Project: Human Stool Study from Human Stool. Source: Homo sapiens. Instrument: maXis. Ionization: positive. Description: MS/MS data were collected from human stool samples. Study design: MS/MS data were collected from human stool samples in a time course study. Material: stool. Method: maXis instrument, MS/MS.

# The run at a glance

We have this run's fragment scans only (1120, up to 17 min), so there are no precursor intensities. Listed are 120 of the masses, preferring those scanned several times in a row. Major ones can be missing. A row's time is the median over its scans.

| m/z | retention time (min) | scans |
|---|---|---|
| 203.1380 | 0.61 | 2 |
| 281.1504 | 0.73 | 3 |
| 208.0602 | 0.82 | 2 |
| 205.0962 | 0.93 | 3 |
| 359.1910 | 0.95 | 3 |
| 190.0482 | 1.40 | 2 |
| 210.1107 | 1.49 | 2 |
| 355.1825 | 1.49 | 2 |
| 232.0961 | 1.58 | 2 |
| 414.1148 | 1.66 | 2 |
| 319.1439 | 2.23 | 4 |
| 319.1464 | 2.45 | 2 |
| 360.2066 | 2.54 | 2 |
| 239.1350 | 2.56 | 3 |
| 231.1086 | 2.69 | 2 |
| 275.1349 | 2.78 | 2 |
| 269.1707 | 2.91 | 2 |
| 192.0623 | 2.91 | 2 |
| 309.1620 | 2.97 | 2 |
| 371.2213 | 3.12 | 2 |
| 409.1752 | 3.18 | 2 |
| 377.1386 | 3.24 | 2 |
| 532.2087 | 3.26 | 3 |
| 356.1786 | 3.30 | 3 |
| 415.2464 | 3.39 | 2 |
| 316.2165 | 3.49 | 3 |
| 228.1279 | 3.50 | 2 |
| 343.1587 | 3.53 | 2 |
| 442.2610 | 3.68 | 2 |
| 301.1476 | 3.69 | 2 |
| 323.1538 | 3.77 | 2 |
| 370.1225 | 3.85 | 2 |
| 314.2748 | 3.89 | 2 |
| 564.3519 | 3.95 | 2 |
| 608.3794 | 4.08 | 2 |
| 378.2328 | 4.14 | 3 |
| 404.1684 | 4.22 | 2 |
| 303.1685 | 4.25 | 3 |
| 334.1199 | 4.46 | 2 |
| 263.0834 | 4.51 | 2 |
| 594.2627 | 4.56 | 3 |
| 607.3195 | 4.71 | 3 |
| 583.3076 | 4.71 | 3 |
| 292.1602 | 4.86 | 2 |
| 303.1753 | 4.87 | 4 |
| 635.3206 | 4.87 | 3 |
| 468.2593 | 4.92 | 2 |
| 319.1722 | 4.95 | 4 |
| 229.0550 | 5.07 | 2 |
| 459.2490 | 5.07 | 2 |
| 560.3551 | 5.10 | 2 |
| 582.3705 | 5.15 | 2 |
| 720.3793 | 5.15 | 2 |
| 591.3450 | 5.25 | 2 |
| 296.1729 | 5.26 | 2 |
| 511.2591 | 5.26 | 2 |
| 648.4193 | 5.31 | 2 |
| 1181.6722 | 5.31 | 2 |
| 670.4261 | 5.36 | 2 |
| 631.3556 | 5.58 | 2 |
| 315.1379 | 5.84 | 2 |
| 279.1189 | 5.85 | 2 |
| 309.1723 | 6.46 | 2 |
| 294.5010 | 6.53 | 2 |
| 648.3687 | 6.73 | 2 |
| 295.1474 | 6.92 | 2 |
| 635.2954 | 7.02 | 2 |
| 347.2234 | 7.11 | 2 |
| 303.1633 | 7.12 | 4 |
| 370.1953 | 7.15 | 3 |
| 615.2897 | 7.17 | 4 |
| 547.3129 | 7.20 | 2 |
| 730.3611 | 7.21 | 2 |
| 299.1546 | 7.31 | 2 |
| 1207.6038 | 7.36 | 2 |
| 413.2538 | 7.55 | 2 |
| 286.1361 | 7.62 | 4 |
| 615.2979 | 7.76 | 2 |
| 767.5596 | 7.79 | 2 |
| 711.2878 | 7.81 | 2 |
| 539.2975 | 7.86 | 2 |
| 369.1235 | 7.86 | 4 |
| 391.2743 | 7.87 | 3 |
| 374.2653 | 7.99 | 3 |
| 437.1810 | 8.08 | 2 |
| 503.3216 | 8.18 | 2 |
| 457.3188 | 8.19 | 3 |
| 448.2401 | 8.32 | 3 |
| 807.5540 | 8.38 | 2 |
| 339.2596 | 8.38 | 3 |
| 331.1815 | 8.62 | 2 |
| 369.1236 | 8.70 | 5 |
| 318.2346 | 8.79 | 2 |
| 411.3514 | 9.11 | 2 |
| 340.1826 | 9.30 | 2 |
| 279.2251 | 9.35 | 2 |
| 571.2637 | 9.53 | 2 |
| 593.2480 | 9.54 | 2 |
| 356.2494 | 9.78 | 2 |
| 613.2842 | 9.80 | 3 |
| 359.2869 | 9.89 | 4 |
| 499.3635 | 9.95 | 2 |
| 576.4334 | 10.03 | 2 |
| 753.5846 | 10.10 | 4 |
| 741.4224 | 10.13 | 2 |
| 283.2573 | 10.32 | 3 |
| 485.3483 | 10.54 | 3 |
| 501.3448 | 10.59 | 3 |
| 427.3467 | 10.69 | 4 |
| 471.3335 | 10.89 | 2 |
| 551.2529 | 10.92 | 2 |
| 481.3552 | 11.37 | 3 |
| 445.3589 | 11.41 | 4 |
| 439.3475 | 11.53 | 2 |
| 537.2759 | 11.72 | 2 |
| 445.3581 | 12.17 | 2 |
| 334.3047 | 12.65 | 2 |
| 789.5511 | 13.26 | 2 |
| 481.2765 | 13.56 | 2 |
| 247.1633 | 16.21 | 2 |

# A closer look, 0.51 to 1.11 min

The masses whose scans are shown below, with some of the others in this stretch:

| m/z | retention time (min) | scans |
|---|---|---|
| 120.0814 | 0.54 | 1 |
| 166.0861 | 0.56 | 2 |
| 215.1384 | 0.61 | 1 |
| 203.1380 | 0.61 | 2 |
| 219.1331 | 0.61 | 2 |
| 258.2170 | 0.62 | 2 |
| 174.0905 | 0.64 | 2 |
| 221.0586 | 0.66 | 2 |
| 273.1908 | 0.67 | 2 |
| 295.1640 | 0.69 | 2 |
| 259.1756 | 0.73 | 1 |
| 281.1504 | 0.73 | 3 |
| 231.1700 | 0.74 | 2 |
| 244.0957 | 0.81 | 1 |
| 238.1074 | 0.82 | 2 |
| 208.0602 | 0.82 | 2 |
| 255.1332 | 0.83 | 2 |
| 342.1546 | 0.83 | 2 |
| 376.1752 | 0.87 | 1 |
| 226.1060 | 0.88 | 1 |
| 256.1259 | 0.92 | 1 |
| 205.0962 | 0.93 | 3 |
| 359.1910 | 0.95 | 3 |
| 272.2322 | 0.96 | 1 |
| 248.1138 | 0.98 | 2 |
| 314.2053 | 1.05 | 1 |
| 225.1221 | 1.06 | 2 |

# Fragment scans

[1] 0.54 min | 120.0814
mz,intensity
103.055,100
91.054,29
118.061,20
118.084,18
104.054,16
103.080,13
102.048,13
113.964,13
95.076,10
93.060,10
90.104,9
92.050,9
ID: Composition C8H10N+; not identified further. A better scan would help confirm this.
Peak formulas, by exact mass:
  91.054: C7H7+ loss of CH3N
  92.050: C6H6N+ loss of C2H4
  103.055: C8H7+ loss of NH3

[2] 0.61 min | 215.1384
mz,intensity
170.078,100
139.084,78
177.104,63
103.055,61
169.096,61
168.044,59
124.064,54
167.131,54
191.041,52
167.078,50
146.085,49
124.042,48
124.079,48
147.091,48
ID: Best ion formula, uncertain: C10H19N2O3+. The call may need more than this one scan. Some main peaks are unassigned, so the spectrum may be mixed.

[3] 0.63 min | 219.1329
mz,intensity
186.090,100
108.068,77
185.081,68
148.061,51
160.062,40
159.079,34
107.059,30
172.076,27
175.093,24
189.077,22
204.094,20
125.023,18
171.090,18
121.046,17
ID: Tentative formulas, best first: C9H19N2O4+, score 0.15.

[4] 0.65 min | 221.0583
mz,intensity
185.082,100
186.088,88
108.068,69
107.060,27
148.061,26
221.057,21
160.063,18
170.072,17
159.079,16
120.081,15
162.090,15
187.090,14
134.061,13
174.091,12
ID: C10H10ClN4+; most likely C10H9ClN4 as [M+H]+. No structure assigned.
Ranked candidates for C10H9ClN4 [M+H]+:
  4-N-(6-chloropyridazin-3-yl)benzene-1,4-diamine, Nc1ccc(Nc2ccc(Cl)nn2)cc1 0.22
  not listed 0.78
Peak formulas, by exact mass:
  107.060: C6H7N2+ loss of C4H3ClN2
  120.081: C8H10N+ loss of C2ClN3
  170.072: C10H8N3+ loss of H2ClN
  185.082: C10H9N4+ loss of HCl
  221.057: C10H10ClN4+ (precursor)

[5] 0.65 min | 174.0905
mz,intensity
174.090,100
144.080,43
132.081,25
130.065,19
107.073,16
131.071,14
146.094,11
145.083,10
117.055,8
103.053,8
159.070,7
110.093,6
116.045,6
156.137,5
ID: [M+H]+ of C11H11NO; best candidate, uncertain: Pyroquilon, O=C1CCc2cccc3c2N1CC3.
Ranked candidates for C11H11NO [M+H]+:
  Pyroquilon, O=C1CCc2cccc3c2N1CC3 0.56
  not listed 0.44
Peak formulas, by exact mass:
  103.053: C8H7+ loss of C3H5NO
  130.065: C9H8N+ loss of C2H4O
  132.081: C9H10N+ loss of C2H2O
  144.080: C10H10N+ loss of CH2O

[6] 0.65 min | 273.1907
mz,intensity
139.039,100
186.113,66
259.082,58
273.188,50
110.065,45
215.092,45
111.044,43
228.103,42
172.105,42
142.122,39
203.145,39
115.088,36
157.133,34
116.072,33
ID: Small ions: 116.072 C5H10NO2+, 115.088 C5H11N2O+.

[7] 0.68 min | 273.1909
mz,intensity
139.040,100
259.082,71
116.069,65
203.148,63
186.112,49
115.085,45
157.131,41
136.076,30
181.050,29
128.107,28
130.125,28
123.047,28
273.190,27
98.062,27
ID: Small ions: 116.069 C5H10NO2+, 115.085 C5H11N2O+, 98.062 C5H8NO+.

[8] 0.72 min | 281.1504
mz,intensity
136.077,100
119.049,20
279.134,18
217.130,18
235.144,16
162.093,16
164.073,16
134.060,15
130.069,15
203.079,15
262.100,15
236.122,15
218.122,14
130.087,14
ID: C14H21N2O4+; most likely C14H20N2O4 as [M+H]+. No structure assigned. A better scan would help confirm this.
Ranked candidates for C14H20N2O4 [M+H]+:
  Tyrosyl-Valine, CC(C)C(NC(=O)C(N)Cc1ccc(O)cc1)C(=O)O 0.05
  CCCC(NC(=O)C(N)Cc1ccc(O)cc1)C(=O)O (in silico) 0.03
  CC(N)C(C)C(=O)NC(Cc1ccc(O)cc1)C(=O)O 0.03
  not listed 0.89
Peak formulas, by exact mass:
  119.049: C8H7O+ loss of C6H14N2O3
  130.087: C6H12NO2+ loss of C8H9NO2
  134.060: C8H8NO+ loss of C6H13NO3
  136.077: C8H10NO+ loss of C6H11NO3
  162.093: C10H12NO+ loss of C4H9NO3
  235.144: C13H19N2O2+ loss of CH2O2

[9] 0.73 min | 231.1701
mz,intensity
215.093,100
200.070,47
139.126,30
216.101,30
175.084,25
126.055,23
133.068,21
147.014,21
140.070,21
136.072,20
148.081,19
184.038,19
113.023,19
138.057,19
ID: Best ion formula, uncertain: C11H23N2O3+. A better scan would help confirm this. Some main peaks are unassigned, so the spectrum may be mixed.

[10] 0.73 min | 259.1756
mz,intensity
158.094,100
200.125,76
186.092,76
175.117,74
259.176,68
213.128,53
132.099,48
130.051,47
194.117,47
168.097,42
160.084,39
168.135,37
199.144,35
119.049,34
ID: Unknown.

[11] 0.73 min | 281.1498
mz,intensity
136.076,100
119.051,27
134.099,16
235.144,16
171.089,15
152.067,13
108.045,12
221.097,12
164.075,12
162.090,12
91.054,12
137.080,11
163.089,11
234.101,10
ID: C14H21N2O4+; most likely C14H20N2O4 as [M+H]+. No structure assigned.
Peak formulas, by exact mass:
  91.054: C7H7+ loss of C7H14N2O4
  108.045: C6H6NO+ loss of C8H15NO3
  119.051: C8H7O+ loss of C6H14N2O3
  136.076: C8H10NO+ loss of C6H11NO3
  162.090: C10H12NO+ loss of C4H9NO3
  163.089: C9H11N2O+ loss of C5H10O3
  235.144: C13H19N2O2+ loss of CH2O2

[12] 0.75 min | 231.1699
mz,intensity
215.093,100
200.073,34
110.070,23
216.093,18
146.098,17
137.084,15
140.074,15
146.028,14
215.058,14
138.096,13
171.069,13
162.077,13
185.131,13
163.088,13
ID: Best ion formula, uncertain: C11H23N2O3+. A better scan would help confirm this. Some main peaks are unassigned, so the spectrum may be mixed.

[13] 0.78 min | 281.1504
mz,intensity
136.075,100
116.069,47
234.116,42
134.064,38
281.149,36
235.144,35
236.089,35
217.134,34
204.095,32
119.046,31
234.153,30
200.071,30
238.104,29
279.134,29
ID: Composition C14H21N2O4+; not identified further. A better scan would help confirm this.

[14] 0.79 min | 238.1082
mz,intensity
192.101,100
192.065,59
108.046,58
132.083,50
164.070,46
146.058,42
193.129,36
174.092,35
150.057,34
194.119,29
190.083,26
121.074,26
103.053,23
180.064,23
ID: C12H16NO4+; most likely C12H15NO4 as [M+H]+. No structure assigned.
Peak formulas, by exact mass:
  103.053: C8H7+ loss of C4H9NO4
  108.046: C6H6NO+ loss of C6H10O3
  150.057: C8H8NO2+ loss of C4H8O2
  164.070: C9H10NO2+ loss of C3H6O2
  174.092: C11H12NO+ loss of CH2O2 + H2O
  180.064: C9H10NO3+ loss of C3H6O
  192.065: C10H10NO3+ loss of C2H6O
  192.101: C11H14NO2+ loss of CH2O2
  194.119: C11H16NO2+ loss of CO2

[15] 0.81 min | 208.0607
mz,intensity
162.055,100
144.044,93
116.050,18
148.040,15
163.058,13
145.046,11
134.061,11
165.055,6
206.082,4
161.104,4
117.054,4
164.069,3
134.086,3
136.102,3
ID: C10H10NO4+; most likely C10H9NO4 as [M+H]+. No structure assigned.
Ranked candidates for C10H9NO4 [M+H]+:
  2-(7-hydroxy-2-oxo-1,3-dihydroindol-3-yl)acetic acid, O=C(O)CC1C(=O)Nc2c(O)cccc21 0.14
  2-(6-hydroxy-2-oxo-1,3-dihydroindol-3-yl)acetic acid, O=C(O)CC1C(=O)Nc2cc(O)ccc21 0.05
  2-(5-hydroxy-2-oxo-1,3-dihydroindol-3-yl)acetic acid, O=C(O)CC1C(=O)Nc2ccc(O)cc21 (in silico) 0.03
  not listed 0.78
Peak formulas, by exact mass:
  116.050: C8H6N+ loss of C2H4O4
  134.061: C8H8NO+ loss of C2H2O3
  144.044: C9H6NO+ loss of CH2O2 + H2O
  148.040: C8H6NO2+ loss of C2H4O2
  162.055: C9H8NO2+ loss of CH2O2
  165.055: C9H9O3+ loss of HNCO

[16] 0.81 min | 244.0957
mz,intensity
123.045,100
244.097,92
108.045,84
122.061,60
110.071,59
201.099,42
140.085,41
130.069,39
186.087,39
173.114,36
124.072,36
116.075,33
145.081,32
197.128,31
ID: Best ion formula, uncertain: C14H14NO3+. A better scan would help confirm this. Some main peaks are unassigned, so the spectrum may be mixed.

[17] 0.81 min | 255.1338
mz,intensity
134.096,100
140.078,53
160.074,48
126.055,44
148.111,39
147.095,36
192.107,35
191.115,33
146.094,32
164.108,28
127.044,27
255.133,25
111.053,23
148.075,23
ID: Best ion formula, uncertain: C12H19N2O4+.
Peak formulas, by exact mass:
  126.055: C6H8NO2+ loss of C6H11NO2
  134.096: C9H12N+ loss of C3H7NO4
  148.075: C9H10NO+ loss of C3H9NO3
  148.111: C10H14N+ loss of C2H5NO4
  164.108: C10H14NO+ loss of C2H5NO3
  255.133: C12H19N2O4+ (precursor)

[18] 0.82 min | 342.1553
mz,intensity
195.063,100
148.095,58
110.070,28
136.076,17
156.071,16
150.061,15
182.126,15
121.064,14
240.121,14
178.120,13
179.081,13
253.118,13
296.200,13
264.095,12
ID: Small ions: 148.095 C6H14NO3+.

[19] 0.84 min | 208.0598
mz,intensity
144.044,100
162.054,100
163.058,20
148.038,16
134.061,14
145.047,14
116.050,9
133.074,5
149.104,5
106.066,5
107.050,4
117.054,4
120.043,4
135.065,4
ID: C10H10NO4+; most likely C10H9NO4 as [M+H]+. No structure assigned.
Ranked candidates for C10H9NO4 [M+H]+:
  2-(7-hydroxy-2-oxo-1,3-dihydroindol-3-yl)acetic acid, O=C(O)CC1C(=O)Nc2c(O)cccc21 0.14
  2-(6-hydroxy-2-oxo-1,3-dihydroindol-3-yl)acetic acid, O=C(O)CC1C(=O)Nc2cc(O)ccc21 0.05
  2-(5-hydroxy-2-oxo-1,3-dihydroindol-3-yl)acetic acid, O=C(O)CC1C(=O)Nc2ccc(O)cc21 (in silico) 0.03
  not listed 0.78
Peak formulas, by exact mass:
  106.066: C7H8N+ loss of C3H2O4
  107.050: C7H7O+ loss of C3H3NO3
  116.050: C8H6N+ loss of C2H4O4
  120.043: C7H6NO+ loss of C3H4O3
  134.061: C8H8NO+ loss of C2H2O3
  144.044: C9H6NO+ loss of CH2O2 + H2O
  148.038: C8H6NO2+ loss of C2H4O2
  162.054: C9H8NO2+ loss of CH2O2

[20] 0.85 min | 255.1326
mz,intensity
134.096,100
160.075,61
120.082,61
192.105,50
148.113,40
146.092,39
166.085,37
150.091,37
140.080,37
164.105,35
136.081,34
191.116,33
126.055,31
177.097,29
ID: Best ion formula, uncertain: C12H19N2O4+. This ion alone may not settle the call.
Peak formulas, by exact mass:
  120.082: C8H10N+ loss of C4H9NO4
  126.055: C6H8NO2+ loss of C6H11NO2
  134.096: C9H12N+ loss of C3H7NO4
  148.113: C10H14N+ loss of C2H5NO4
  150.091: C9H12NO+ loss of C3H7NO3
  160.075: C10H10NO+
  164.105: C10H14NO+ loss of C2H5NO3
  166.085: C9H12NO2+ loss of C3H7NO2

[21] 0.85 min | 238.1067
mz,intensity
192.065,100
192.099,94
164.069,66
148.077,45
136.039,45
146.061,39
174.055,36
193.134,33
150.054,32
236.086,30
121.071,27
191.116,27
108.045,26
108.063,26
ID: C12H16NO4+; most likely C12H15NO4 as [M+H]+. No structure assigned.
Peak formulas, by exact mass:
  108.045: C6H6NO+ loss of C6H10O3
  136.039: C7H6NO2+ loss of C5H10O2
  146.061: C9H8NO+ loss of C3H8O3
  148.077: C9H10NO+ loss of C3H6O3
  150.054: C8H8NO2+ loss of C4H8O2
  164.069: C9H10NO2+ loss of C3H6O2
  174.055: C10H8NO2+
  192.065: C10H10NO3+ loss of C2H6O

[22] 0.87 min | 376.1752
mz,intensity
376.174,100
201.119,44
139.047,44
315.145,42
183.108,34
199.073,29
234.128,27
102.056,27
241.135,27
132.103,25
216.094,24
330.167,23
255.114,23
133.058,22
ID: Best ion formula, uncertain: C15H26N3O8+. The call may need more than this one scan.
Ranked candidates for C15H25N3O8 [M+H]+:
  Glu-Val-Glu, CC(C)C(NC(=O)C(N)CCC(=O)O)C(=O)NC(CCC(=O)O)C(=O)O 0.34
  not listed 0.66
Peak formulas, by exact mass:
  102.056: C4H8NO2+
  132.103: C6H14NO2+
  199.073: C8H11N2O4+ loss of C7H15NO4
  330.167: C14H24N3O6+ loss of CH2O2
  376.174: C15H26N3O8+ (precursor)

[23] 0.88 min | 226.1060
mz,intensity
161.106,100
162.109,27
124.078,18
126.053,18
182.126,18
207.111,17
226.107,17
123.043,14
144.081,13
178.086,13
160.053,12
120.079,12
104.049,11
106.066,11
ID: Composition C11H16NO4+; not identified further. A better scan would help confirm this.

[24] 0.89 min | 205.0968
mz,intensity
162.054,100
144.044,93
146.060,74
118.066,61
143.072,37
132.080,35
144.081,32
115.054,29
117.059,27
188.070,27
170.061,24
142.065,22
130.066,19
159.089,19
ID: [M+H]+ of C11H12N2O2; best candidate, uncertain: Tryptophan, NC(Cc1c[nH]c2ccccc12)C(=O)O.
Ranked candidates for C11H12N2O2 [M+H]+:
  Tryptophan, NC(Cc1c[nH]c2ccccc12)C(=O)O 0.65
  not listed 0.35
Peak formulas, by exact mass:
  115.054: C9H7+ loss of C2H6N2O2
  118.066: C8H8N+ loss of C3H5NO2
  130.066: C9H8N+ loss of C2H5NO2
  132.080: C9H10N+ loss of C2H3NO2
  142.065: C10H8N+ loss of CH5NO2
  144.044: C9H6NO+ loss of C2H7NO
  144.081: C10H10N+ loss of CH3NO2
  146.060: C9H8NO+ loss of C2H5NO
  162.054: C9H8NO2+ loss of C2H5N
  170.061: C11H8NO+ loss of H2O + NH3
  188.070: C11H10NO2+ loss of NH3

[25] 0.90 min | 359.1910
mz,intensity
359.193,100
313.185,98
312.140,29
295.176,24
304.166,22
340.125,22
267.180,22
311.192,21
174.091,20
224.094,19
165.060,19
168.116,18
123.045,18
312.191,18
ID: Neutral losses: CH2O2 to 313.185, CH2O2 + H2O to 295.176. Tentative formulas, best first: C15H27N4O6+, score 0.10.

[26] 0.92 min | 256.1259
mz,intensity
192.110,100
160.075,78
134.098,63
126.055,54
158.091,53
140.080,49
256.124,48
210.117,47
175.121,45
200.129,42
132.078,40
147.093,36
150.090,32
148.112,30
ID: Neutral losses: CH2O2 + H2O to 192.110.

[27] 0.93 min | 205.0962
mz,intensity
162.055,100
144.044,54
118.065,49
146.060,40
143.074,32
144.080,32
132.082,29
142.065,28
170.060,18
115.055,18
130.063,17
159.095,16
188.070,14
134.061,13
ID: [M+H]+ of C11H12N2O2; best candidate, uncertain: Tryptophan, NC(Cc1c[nH]c2ccccc12)C(=O)O.
Ranked candidates for C11H12N2O2 [M+H]+:
  Tryptophan, NC(Cc1c[nH]c2ccccc12)C(=O)O 0.65
  not listed 0.35
Peak formulas, by exact mass:
  115.055: C9H7+ loss of C2H6N2O2
  118.065: C8H8N+ loss of C3H5NO2
  132.082: C9H10N+ loss of C2H3NO2
  134.061: C8H8NO+ loss of C3H5NO
  142.065: C10H8N+ loss of CH5NO2
  144.044: C9H6NO+ loss of C2H7NO
  144.080: C10H10N+ loss of CH3NO2
  146.060: C9H8NO+ loss of C2H5NO
  162.055: C9H8NO2+ loss of C2H5N
  170.060: C11H8NO+ loss of H2O + NH3
  188.070: C11H10NO2+ loss of NH3

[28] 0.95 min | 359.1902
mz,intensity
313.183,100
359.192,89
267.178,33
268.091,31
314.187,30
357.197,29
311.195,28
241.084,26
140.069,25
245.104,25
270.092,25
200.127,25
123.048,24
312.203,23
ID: Neutral losses: CH2O2 to 313.183.

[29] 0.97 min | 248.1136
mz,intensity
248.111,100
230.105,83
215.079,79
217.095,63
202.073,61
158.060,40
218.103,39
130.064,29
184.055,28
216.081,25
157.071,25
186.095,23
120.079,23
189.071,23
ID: Neutral losses: H2O to 230.105, CH2O to 218.103, C2H6O to 202.073.

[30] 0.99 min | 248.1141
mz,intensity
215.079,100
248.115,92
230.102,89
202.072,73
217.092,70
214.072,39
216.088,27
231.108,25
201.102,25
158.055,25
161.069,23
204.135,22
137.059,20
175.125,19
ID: Neutral losses: H2O to 230.102, CH4O to 216.088, C2H6O to 202.072.

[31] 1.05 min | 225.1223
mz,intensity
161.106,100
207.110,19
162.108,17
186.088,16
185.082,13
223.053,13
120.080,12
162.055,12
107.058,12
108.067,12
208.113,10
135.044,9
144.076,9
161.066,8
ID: Best ion formula, uncertain: C11H17N2O3+.
Peak formulas, by exact mass:
  120.080: C8H10N+ loss of C3H7NO3
  135.044: C8H7O2+ loss of C3H10N2O
  161.106: C10H13N2+ loss of CH2O2 + H2O
  162.055: C9H8NO2+

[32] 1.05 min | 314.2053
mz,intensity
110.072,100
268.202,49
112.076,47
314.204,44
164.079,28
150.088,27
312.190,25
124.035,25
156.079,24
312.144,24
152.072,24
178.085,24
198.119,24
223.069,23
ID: Neutral losses: CH2O2 to 268.202. Tentative formulas, best first: C15H28N3O4+, score 0.13.

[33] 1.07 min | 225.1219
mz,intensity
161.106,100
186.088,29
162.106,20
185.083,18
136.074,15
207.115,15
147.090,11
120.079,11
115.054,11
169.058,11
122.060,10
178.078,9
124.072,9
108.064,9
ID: Best ion formula, uncertain: C9H18N2NaO3+. This ion alone may not settle the call.
Peak formulas, by exact mass:
  108.064: C3H10NO3+ loss of C6H8NNa
  115.054: C9H7+
  120.079: C6H11NNa+ loss of C3H7NO3
  122.060: C7H8NO+
  124.072: C5H11NNaO+ loss of C4H7NO2
  161.106: C8H14N2Na+ loss of CH2O2 + H2O
  169.058: C5H10N2NaO3+ loss of C4H8

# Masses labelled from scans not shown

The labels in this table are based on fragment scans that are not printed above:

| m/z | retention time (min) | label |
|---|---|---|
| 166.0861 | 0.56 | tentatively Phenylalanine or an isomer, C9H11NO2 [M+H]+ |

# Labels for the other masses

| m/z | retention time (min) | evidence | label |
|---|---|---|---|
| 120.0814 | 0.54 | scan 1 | probably C8H10N+ |
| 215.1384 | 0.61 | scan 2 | tentatively C10H19N2O3+ (the spectrum may be mixed) |
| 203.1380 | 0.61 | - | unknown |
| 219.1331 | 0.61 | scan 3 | unknown |
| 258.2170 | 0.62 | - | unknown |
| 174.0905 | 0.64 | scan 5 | tentatively Pyroquilon, C11H11NO [M+H]+ |
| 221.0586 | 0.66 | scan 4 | probably C10H9ClN4 [M+H]+ |
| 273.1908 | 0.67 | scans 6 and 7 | unknown |
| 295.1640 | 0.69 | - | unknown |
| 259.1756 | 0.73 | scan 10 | unknown |
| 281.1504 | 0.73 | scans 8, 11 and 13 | probably C14H20N2O4 [M+H]+ |
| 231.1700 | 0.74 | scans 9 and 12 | tentatively C11H23N2O3+ (the spectrum may be mixed) |
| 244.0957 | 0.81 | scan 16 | tentatively C14H14NO3+ (the spectrum may be mixed) |
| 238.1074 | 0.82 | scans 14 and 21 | probably C12H15NO4 [M+H]+ |
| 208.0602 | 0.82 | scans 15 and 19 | probably C10H9NO4 [M+H]+ |
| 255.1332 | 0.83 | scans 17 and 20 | tentatively C12H19N2O4+ |
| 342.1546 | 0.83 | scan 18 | unknown |
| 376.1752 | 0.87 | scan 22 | tentatively C15H26N3O8+ |
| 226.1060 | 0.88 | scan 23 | probably C11H16NO4+ |
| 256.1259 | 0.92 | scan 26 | unknown |
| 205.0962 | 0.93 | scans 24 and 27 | tentatively Tryptophan, C11H12N2O2 [M+H]+ |
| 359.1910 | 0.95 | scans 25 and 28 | unknown |
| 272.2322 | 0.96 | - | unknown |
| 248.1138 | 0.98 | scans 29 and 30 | unknown |
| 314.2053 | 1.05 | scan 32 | unknown |
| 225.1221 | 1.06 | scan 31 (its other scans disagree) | tentatively C11H17N2O3+ |